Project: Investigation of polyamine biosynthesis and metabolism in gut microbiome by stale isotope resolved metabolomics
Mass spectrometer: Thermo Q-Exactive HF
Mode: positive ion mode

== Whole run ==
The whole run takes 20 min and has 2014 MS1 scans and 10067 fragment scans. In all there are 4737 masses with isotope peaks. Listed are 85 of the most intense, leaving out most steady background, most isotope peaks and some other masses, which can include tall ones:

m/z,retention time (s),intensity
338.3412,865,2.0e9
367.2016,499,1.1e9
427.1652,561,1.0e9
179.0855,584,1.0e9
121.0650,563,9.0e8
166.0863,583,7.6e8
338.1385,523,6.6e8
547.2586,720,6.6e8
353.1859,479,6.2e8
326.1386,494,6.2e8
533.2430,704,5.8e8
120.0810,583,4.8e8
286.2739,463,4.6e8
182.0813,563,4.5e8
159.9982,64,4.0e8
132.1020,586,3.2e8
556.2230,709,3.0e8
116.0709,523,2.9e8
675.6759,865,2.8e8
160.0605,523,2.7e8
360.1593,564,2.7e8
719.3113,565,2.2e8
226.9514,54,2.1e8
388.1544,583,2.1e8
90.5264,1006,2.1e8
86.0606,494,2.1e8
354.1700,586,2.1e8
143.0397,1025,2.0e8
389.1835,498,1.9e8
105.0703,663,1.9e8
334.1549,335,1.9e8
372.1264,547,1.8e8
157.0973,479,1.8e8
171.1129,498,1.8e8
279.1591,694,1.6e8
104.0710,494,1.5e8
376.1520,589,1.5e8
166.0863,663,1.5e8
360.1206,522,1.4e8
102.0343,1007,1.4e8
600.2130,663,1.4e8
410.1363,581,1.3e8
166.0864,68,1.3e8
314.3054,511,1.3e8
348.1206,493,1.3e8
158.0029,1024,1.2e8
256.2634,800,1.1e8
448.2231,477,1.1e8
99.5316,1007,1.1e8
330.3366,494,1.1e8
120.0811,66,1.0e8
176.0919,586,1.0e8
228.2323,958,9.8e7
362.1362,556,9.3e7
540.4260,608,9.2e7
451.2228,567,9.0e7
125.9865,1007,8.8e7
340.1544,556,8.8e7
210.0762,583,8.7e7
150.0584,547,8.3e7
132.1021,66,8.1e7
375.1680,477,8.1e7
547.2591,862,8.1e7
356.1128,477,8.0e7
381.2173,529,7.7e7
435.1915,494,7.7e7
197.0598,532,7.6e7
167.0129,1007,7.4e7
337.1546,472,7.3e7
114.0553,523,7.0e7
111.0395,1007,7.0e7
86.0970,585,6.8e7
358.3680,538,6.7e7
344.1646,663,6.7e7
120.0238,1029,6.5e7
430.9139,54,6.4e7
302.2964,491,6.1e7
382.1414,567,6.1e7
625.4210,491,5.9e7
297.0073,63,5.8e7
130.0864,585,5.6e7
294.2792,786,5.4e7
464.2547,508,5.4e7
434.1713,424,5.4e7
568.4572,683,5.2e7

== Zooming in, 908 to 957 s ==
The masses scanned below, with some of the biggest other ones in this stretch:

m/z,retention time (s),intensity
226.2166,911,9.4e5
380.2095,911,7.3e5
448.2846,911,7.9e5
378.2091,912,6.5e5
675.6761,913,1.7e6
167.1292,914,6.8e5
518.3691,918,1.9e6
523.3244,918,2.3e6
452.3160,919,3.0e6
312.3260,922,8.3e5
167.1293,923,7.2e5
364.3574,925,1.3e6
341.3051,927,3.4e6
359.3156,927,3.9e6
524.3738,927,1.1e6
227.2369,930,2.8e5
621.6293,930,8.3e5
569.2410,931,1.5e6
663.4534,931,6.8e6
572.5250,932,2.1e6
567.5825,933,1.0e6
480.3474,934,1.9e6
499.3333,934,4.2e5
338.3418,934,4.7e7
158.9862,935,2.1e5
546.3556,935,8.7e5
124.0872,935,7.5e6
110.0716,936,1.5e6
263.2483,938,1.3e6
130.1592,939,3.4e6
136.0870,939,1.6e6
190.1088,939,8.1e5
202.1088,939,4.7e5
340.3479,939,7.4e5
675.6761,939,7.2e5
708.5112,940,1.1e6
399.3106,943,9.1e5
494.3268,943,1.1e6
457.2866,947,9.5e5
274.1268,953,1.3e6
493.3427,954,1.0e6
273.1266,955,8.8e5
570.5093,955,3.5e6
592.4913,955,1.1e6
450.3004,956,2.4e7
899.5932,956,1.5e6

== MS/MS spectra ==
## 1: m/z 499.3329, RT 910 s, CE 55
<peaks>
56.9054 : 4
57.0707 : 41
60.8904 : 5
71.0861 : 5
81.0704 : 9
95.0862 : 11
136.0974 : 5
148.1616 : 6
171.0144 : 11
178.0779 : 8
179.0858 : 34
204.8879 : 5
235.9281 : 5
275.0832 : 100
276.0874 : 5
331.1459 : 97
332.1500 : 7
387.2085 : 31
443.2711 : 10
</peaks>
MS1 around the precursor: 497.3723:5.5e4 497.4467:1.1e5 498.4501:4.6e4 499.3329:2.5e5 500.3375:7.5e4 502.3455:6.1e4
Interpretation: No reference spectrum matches. No formula scored well. By mass alone: 95.0862 C7H11+, 81.0704 C6H9+, 71.0861 C5H11+.

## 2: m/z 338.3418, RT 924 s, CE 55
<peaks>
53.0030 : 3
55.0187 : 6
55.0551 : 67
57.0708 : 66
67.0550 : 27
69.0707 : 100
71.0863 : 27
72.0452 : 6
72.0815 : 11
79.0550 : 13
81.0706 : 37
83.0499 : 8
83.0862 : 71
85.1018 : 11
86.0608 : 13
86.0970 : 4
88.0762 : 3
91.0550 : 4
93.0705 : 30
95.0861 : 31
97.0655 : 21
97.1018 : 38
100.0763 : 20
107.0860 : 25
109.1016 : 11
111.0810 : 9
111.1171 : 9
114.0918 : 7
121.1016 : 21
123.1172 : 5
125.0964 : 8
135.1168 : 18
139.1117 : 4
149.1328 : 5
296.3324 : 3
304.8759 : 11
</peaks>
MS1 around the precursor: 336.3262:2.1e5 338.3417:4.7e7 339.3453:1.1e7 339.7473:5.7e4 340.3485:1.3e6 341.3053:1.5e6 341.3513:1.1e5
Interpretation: Tentatively the lipid FA 22:1 amide (C22H43NO, [M+H]+). Estimated probability 0.56.
Peaks:
  m/z 55.0187 C3H3O+
  m/z 55.0551 C4H7+
  m/z 57.0708 C4H9+
  m/z 67.0550 C5H7+
  m/z 69.0707 C5H9+
  m/z 71.0863 C5H11+
  m/z 72.0452 C3H6NO+
  m/z 72.0815 C4H10N+
  m/z 79.0550 C6H7+
  m/z 81.0706 C6H9+
  m/z 83.0499 C5H7O+
  m/z 83.0862 C6H11+
  m/z 85.1018 C6H13+
  m/z 86.0608 C4H8NO+
  m/z 93.0705 C7H9+
  m/z 95.0861 C7H11+
  m/z 97.0655 C6H9O+
  m/z 97.1018 C7H13+
  m/z 100.0763 C5H10NO+
  m/z 107.0860 C8H11+
  m/z 109.1016 C8H13+
  m/z 111.0810 C7H11O+
  m/z 111.1171 C8H15+
  m/z 114.0918 C6H12NO+
  m/z 121.1016 C9H13+
  m/z 123.1172 C9H15+
  m/z 125.0964 C8H13O+
  m/z 135.1168 C10H15+
  m/z 149.1328 C11H17+

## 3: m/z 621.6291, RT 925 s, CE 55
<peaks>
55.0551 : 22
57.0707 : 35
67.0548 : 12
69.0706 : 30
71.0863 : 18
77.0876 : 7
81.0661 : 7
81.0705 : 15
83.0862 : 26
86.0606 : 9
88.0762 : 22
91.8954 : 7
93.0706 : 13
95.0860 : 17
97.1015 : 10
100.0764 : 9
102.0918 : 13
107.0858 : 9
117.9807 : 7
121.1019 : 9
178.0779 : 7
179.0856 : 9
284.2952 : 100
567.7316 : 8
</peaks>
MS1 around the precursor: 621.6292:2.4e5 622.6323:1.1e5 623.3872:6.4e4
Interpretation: Ion C40H81N2O2+, likely [M+H]+ of C40H80N2O2; structure open. A better scan would help confirm this. Estimated probability 0.71.
Structure candidates for C40H80N2O2 [M+H]+, most likely first:
  0.31 N-[4-(octadecanoylamino)butyl]octadecanamide, CCCCCCCCCCCCCCCCCC(=O)NCCCCNC(=O)CCCCCCCCCCCCCCCCC
  0.69 not listed
Peaks:
  m/z 55.0551 C4H7+
  m/z 57.0707 C4H9+
  m/z 67.0548 C5H7+
  m/z 69.0706 C5H9+
  m/z 71.0863 C5H11+
  m/z 81.0705 C6H9+
  m/z 83.0862 C6H11+
  m/z 86.0606 C4H8NO+
  m/z 88.0762 C4H10NO+
  m/z 93.0706 C7H9+
  m/z 95.0860 C7H11+
  m/z 97.1015 C7H13+
  m/z 100.0764 C5H10NO+
  m/z 102.0918 C5H12NO+
  m/z 107.0858 C8H11+
  m/z 121.1019 C9H13+
  m/z 284.2952 C18H38NO+

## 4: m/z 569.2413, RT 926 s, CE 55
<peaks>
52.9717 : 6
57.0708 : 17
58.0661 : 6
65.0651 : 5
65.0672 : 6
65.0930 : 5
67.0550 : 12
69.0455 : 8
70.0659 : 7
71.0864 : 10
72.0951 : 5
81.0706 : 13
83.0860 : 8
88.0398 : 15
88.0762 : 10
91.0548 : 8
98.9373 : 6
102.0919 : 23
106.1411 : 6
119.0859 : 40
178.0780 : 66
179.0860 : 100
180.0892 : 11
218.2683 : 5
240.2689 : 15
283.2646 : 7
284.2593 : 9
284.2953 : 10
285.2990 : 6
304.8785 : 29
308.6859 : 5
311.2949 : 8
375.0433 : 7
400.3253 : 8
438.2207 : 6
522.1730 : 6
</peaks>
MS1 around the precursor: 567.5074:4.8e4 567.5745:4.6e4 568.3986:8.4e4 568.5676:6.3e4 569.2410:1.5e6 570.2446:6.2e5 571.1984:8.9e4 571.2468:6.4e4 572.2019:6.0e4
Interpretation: Ion C35H34N2NaO4+, likely [M+Na]+ of C35H34N2O4; structure open. This ion alone may not settle the call. Estimated probability 0.81.
Peaks:
  m/z 57.0708 C4H9+
  m/z 58.0661 C3H8N+
  m/z 67.0550 C5H7+
  m/z 69.0455 C3H5N2+
  m/z 70.0659 C4H8N+
  m/z 71.0864 C5H11+
  m/z 81.0706 C6H9+
  m/z 83.0860 C6H11+
  m/z 88.0398 C3H6NO2+
  m/z 88.0762 C4H10NO+
  m/z 91.0548 C7H7+
  m/z 102.0919 C5H12NO+
  m/z 119.0859 C9H11+
  m/z 178.0780 C14H10+•
  m/z 179.0860 C14H11+
  m/z 438.2207 C31H29NNa+

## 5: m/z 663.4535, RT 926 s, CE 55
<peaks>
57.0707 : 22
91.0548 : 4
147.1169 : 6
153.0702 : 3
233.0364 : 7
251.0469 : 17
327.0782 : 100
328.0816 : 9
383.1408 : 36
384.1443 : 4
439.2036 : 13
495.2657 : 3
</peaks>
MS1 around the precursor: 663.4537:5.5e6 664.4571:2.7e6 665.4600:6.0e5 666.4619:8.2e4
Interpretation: Ion C42H64O4P+, likely [M+H]+ of C42H63O4P; structure open.

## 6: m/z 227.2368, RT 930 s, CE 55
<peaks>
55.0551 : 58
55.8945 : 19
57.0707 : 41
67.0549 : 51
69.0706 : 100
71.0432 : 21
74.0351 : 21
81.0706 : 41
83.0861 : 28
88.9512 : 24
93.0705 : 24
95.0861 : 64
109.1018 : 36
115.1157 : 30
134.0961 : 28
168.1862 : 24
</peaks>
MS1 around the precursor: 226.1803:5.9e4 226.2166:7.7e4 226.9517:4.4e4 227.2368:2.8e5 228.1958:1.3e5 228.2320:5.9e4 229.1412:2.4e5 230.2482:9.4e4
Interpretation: Ion formula probably C15H31O+. The call may need more than this one scan. Estimated probability 0.84.
Peaks:
  m/z 55.0551 C4H7+
  m/z 57.0707 C4H9+
  m/z 67.0549 C5H7+
  m/z 69.0706 C5H9+
  m/z 81.0706 C6H9+
  m/z 83.0861 C6H11+
  m/z 95.0861 C7H11+
  m/z 109.1018 C8H13+

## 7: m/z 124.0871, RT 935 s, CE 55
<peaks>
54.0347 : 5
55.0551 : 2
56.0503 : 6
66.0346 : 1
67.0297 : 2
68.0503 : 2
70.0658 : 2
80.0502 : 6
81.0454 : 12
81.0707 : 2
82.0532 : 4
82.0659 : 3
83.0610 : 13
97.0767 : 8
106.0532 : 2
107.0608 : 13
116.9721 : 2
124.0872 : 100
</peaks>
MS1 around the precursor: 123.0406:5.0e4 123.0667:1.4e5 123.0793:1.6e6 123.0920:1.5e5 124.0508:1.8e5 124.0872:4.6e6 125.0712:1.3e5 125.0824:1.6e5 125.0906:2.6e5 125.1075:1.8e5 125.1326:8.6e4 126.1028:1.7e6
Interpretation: Composition C6H10N3+; not identified further. Estimated probability 1.00.
Peaks:
  m/z 54.0347 C3H4N+ loss of C3H6N2
  m/z 55.0551 C4H7+ loss of C2H3N3
  m/z 56.0503 C3H6N+ loss of C3H4N2
  m/z 66.0346 C4H4N+ loss of C2H6N2
  m/z 67.0297 C3H3N2+ loss of C3H7N
  m/z 68.0503 C4H6N+ loss of C2H4N2
  m/z 70.0658 C4H8N+ loss of C2H2N2
  m/z 80.0502 C5H6N+ loss of CH4N2
  m/z 81.0454 C4H5N2+ loss of C2H5N
  m/z 82.0659 C5H8N+ loss of CH2N2
  m/z 83.0610 C4H7N2+ loss of C2H3N
  m/z 97.0767 C5H9N2+ loss of HCN
  m/z 106.0532 C6H6N2+•
  m/z 107.0608 C6H7N2+ loss of NH3
  m/z 124.0872 precursor

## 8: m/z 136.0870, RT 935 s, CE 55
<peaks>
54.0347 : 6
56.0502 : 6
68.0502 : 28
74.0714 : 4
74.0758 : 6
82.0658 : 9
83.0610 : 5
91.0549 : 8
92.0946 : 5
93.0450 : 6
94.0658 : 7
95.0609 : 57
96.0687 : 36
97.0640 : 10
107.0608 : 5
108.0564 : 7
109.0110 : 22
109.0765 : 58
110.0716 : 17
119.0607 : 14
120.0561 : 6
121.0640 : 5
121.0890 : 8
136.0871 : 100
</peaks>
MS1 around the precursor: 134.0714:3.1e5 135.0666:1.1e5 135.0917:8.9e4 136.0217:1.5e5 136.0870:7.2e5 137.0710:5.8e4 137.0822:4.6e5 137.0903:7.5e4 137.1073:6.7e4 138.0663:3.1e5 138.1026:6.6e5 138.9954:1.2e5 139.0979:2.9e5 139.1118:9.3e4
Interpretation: Composition C7H10N3+; not identified further. Estimated probability 1.00.
Peaks:
  m/z 54.0347 C3H4N+ loss of C4H6N2
  m/z 56.0502 C3H6N+ loss of C4H4N2
  m/z 68.0502 C4H6N+ loss of C3H4N2
  m/z 82.0658 C5H8N+ loss of C2H2N2
  m/z 83.0610 C4H7N2+ loss of C3H3N
  m/z 93.0450 C5H5N2+ loss of C2H5N
  m/z 94.0658 C6H8N+ loss of CH2N2
  m/z 95.0609 C5H7N2+ loss of C2H3N
  m/z 107.0608 C6H7N2+ loss of CH3N
  m/z 108.0564 C5H6N3+ loss of C2H4
  m/z 109.0765 C6H9N2+ loss of HCN
  m/z 110.0716 C5H8N3+ loss of C2H2
  m/z 119.0607 C7H7N2+ loss of NH3
  m/z 120.0561 C6H6N3+ loss of CH4
  m/z 136.0871 precursor

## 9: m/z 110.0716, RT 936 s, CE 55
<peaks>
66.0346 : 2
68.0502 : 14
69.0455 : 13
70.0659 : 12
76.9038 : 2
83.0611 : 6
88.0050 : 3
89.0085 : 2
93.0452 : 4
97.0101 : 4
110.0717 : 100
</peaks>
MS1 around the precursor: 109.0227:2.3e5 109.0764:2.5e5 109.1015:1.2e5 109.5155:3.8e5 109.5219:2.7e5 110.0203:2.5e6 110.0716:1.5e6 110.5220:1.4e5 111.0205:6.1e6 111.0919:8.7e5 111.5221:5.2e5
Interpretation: Composition C5H8N3+; not identified further. Estimated probability 1.00.
Peaks:
  m/z 66.0346 C4H4N+ loss of CH4N2
  m/z 68.0502 C4H6N+ loss of CH2N2
  m/z 69.0455 C3H5N2+ loss of C2H3N
  m/z 70.0659 C4H8N+ loss of CN2
  m/z 83.0611 C4H7N2+ loss of HCN
  m/z 93.0452 C5H5N2+ loss of NH3
  m/z 110.0717 precursor

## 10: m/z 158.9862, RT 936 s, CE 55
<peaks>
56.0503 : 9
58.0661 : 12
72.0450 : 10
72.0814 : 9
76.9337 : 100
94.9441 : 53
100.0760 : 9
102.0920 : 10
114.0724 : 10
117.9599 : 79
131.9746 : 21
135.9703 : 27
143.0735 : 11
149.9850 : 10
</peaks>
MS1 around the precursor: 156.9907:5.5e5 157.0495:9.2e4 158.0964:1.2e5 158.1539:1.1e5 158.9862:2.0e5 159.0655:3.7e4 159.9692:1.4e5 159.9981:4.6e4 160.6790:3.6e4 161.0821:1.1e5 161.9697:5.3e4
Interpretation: Reads as inorganic or metal-containing ion. Estimated probability 0.80.

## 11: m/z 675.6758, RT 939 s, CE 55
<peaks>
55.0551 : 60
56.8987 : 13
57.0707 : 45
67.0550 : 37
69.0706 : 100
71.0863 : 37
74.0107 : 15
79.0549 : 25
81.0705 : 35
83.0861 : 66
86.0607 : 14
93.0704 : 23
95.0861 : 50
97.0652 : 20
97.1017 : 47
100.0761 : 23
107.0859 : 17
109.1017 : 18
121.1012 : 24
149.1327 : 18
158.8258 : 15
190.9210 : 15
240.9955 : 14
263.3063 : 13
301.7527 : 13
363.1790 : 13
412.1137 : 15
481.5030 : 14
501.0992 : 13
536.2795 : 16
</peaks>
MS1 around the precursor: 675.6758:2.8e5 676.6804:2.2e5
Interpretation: Composition C44H87N2O2+; not identified further. Estimated probability 1.00.
Peaks:
  m/z 55.0551 C4H7+
  m/z 57.0707 C4H9+
  m/z 67.0550 C5H7+
  m/z 69.0706 C5H9+
  m/z 71.0863 C5H11+
  m/z 79.0549 C6H7+
  m/z 81.0705 C6H9+
  m/z 83.0861 C6H11+
  m/z 86.0607 C4H8NO+
  m/z 93.0704 C7H9+
  m/z 95.0861 C7H11+
  m/z 97.0652 C6H9O+
  m/z 97.1017 C7H13+
  m/z 100.0761 C5H10NO+
  m/z 107.0859 C8H11+
  m/z 109.1017 C8H13+
  m/z 121.1012 C9H13+
  m/z 149.1327 C11H17+

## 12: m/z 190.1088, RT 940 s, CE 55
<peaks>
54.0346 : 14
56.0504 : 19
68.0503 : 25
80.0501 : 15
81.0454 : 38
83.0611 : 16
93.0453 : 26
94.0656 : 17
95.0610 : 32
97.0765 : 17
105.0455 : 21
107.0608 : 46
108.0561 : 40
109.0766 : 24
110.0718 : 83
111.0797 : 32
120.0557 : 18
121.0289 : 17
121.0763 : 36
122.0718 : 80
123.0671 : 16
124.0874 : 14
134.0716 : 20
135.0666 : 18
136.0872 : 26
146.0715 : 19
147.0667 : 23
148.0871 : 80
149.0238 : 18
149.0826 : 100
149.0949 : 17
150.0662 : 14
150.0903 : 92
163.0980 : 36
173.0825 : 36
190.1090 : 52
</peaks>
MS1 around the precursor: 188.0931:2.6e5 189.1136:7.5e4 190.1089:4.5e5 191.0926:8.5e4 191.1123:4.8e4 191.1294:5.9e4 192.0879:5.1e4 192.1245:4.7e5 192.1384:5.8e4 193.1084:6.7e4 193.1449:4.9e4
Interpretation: Composition C9H12N5+; not identified further. Estimated probability 0.97.
Peaks:
  m/z 54.0346 C3H4N+
  m/z 56.0504 C3H6N+
  m/z 68.0503 C4H6N+
  m/z 80.0501 C5H6N+
  m/z 81.0454 C4H5N2+
  m/z 83.0611 C4H7N2+
  m/z 93.0453 C5H5N2+ loss of C4H7N3
  m/z 94.0656 C6H8N+ loss of C3H4N4
  m/z 95.0610 C5H7N2+ loss of C4H5N3
  m/z 97.0765 C5H9N2+ loss of C4H3N3
  m/z 105.0455 C6H5N2+ loss of C3H7N3
  m/z 107.0608 C6H7N2+ loss of C3H5N3
  m/z 108.0561 C5H6N3+ loss of C4H6N2
  m/z 109.0766 C6H9N2+ loss of C3H3N3
  m/z 110.0718 C5H8N3+ loss of C4H4N2
  m/z 120.0557 C6H6N3+ loss of C3H6N2
  m/z 121.0763 C7H9N2+ loss of C2H3N3
  m/z 122.0718 C6H8N3+ loss of C3H4N2
  m/z 123.0671 C5H7N4+ loss of C4H5N
  m/z 124.0874 C6H10N3+ loss of C3H2N2
  m/z 134.0716 C7H8N3+ loss of C2H4N2
  m/z 135.0666 C6H7N4+ loss of C3H5N
  m/z 136.0872 C7H10N3+ loss of C2H2N2
  m/z 146.0715 C8H8N3+ loss of CH4N2
  m/z 147.0667 C7H7N4+ loss of C2H5N
  m/z 148.0871 C8H10N3+ loss of CH2N2
  m/z 149.0826 C7H9N4+ loss of C2H3N
  m/z 149.0949 C8H11N3+•
  m/z 150.0903 C7H10N4+•
  m/z 163.0980 C8H11N4+ loss of HCN
  m/z 173.0825 C9H9N4+ loss of NH3
  m/z 190.1090 precursor

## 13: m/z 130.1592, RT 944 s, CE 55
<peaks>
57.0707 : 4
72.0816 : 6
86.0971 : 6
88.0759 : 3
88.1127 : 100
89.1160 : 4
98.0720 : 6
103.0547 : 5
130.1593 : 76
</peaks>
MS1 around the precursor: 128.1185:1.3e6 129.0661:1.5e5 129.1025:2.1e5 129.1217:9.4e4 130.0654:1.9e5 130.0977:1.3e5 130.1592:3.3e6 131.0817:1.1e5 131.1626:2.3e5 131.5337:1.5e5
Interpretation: Composition C8H20N+; not identified further. Estimated probability 1.00. Class: Organonitrogen compounds.
Peaks:
  m/z 57.0707 C4H9+ loss of C4H11N
  m/z 72.0816 C4H10N+ loss of C4H10
  m/z 86.0971 C5H12N+ loss of C3H8
  m/z 88.1127 C5H14N+ loss of C3H6
  m/z 130.1593 precursor

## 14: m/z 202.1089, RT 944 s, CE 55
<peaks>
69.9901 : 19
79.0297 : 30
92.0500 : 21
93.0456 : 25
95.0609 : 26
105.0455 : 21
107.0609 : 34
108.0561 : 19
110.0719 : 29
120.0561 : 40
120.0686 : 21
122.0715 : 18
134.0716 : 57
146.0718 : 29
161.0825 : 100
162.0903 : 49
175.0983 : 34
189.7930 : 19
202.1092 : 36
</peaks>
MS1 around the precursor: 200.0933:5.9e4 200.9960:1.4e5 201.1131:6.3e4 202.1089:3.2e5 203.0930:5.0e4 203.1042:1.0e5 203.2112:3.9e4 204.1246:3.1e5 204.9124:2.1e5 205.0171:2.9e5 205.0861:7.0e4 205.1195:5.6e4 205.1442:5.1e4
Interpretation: Composition C10H12N5+; not identified further. Estimated probability 0.99.
Peaks:
  m/z 79.0297 C4H3N2+
  m/z 92.0500 C6H6N+
  m/z 93.0456 C5H5N2+
  m/z 95.0609 C5H7N2+
  m/z 105.0455 C6H5N2+ loss of C4H7N3
  m/z 107.0609 C6H7N2+ loss of C4H5N3
  m/z 108.0561 C5H6N3+ loss of C5H6N2
  m/z 110.0719 C5H8N3+ loss of C5H4N2
  m/z 120.0561 C6H6N3+ loss of C4H6N2
  m/z 120.0686 C7H8N2+•
  m/z 122.0715 C6H8N3+ loss of C4H4N2
  m/z 134.0716 C7H8N3+ loss of C3H4N2
  m/z 146.0718 C8H8N3+ loss of C2H4N2
  m/z 161.0825 C8H9N4+ loss of C2H3N
  m/z 162.0903 C8H10N4+•
  m/z 175.0983 C9H11N4+ loss of HCN
  m/z 202.1092 precursor

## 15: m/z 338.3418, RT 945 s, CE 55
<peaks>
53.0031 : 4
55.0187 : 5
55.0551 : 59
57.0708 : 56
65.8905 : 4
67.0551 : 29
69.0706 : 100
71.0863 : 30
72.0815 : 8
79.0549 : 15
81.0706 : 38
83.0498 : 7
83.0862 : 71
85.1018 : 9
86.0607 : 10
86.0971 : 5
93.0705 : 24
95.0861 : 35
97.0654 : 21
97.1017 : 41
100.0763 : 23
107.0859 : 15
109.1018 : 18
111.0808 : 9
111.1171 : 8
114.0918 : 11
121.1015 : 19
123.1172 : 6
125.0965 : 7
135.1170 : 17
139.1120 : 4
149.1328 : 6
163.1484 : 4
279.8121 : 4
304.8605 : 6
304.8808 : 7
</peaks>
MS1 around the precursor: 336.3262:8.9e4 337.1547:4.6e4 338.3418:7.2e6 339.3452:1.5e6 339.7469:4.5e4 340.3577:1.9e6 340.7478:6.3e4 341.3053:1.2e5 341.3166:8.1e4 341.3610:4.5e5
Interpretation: Lipid FA 22:1 amide (C22H43NO, [M+H]+), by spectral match. Compound class: fatty acid amide.
Peaks:
  m/z 55.0551 C4H7+
  m/z 57.0708 C4H9+
  m/z 67.0551 C5H7+
  m/z 69.0706 C5H9+
  m/z 71.0863 C5H11+
  m/z 81.0706 C6H9+
  m/z 83.0862 C6H11+
  m/z 85.1018 C6H13+
  m/z 86.0607 C4H8NO+
  m/z 93.0705 C7H9+
  m/z 95.0861 C7H11+
  m/z 97.0654 C6H9O+
  m/z 97.1017 C7H13+
  m/z 100.0763 C5H10NO+
  m/z 107.0859 C8H11+
  m/z 109.1018 C8H13+
  m/z 111.0808 C7H11O+
  m/z 111.1171 C8H15+
  m/z 114.0918 C6H12NO+
  m/z 121.1015 C9H13+
  m/z 123.1172 C9H15+
  m/z 125.0965 C8H13O+
  m/z 135.1170 C10H15+
  m/z 139.1120 C9H15O+
  m/z 149.1328 C11H17+
  m/z 163.1484 C12H19+

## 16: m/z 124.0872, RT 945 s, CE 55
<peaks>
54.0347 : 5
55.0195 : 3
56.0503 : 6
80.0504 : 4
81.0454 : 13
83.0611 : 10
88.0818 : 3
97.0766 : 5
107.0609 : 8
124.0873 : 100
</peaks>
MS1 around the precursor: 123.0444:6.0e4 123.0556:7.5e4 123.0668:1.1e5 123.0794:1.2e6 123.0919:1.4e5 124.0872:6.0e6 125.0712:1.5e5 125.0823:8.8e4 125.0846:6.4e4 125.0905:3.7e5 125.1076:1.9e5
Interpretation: Composition C6H10N3+; not identified further. Estimated probability 1.00.
Peaks:
  m/z 54.0347 C3H4N+ loss of C3H6N2
  m/z 56.0503 C3H6N+ loss of C3H4N2
  m/z 80.0504 C5H6N+ loss of CH4N2
  m/z 81.0454 C4H5N2+ loss of C2H5N
  m/z 83.0611 C4H7N2+ loss of C2H3N
  m/z 97.0766 C5H9N2+ loss of HCN
  m/z 107.0609 C6H7N2+ loss of NH3
  m/z 124.0873 precursor

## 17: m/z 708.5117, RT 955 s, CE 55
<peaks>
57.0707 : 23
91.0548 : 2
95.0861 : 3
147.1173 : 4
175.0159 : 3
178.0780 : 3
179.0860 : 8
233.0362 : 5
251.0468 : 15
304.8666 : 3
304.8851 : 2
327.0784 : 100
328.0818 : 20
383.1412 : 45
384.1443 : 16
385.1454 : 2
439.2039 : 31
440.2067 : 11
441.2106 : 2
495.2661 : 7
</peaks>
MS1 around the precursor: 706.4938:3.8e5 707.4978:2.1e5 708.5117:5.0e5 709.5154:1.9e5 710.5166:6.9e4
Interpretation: Ion formula probably C44H71NO4P+.

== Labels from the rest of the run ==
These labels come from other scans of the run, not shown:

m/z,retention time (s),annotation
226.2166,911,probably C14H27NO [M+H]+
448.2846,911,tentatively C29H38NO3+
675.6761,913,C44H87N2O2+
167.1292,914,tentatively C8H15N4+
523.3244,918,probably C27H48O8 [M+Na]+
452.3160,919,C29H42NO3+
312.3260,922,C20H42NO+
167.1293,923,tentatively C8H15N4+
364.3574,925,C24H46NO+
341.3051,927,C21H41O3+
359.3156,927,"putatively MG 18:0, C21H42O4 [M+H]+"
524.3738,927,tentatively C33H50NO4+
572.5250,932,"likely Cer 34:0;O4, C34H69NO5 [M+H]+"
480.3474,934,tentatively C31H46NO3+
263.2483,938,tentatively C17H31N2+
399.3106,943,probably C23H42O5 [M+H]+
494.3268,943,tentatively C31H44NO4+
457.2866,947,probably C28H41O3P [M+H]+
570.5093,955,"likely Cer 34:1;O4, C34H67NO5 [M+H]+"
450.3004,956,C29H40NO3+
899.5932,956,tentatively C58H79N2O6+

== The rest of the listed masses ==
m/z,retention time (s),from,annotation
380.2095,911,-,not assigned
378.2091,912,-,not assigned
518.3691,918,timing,probably [M+NH4]+ of the molecule that gives 523.3244 (C27H48O8)
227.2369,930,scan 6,tentatively C15H31O+
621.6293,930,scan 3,probably C40H80N2O2 [M+H]+
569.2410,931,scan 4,probably C35H34N2O4 [M+Na]+
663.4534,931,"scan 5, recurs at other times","probably C42H63O4P [M+H]+ (perhaps background, or a peak's tail)"
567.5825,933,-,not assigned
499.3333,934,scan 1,not assigned
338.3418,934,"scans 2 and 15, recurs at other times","putatively FA 22:1 amide, C22H43NO [M+H]+, usually a lab contaminant (perhaps background, or a peak's tail)"
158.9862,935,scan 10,probably an inorganic or metal-containing ion
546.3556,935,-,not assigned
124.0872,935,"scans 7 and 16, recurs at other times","C6H10N3+ (perhaps background, or a peak's tail)"
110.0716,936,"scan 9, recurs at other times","C5H8N3+ (perhaps background, or a peak's tail)"
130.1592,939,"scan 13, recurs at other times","C8H20N+ (perhaps background, or a peak's tail)"
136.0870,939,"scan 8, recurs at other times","C7H10N3+ (perhaps background, or a peak's tail)"
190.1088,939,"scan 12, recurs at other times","C9H12N5+ (perhaps background, or a peak's tail)"
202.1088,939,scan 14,C10H12N5+
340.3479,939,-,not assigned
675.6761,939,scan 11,C44H87N2O2+
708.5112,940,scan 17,tentatively C44H71NO4P+
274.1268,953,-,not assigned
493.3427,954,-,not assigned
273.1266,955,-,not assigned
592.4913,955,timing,probably [M+Na]+ of the molecule that gives 570.5093 (likely Cer 34:1;O4)

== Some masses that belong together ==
- At 918 s, 2 masses probably come from one molecule, C27H48O8: 523.3244 [M+Na]+ and 518.3691 [M+NH4]+.
- At 955 s, 2 masses probably come from one molecule, likely Cer 34:1;O4 (C34H67NO5): 570.5093 [M+H]+ and 592.4913 [M+Na]+.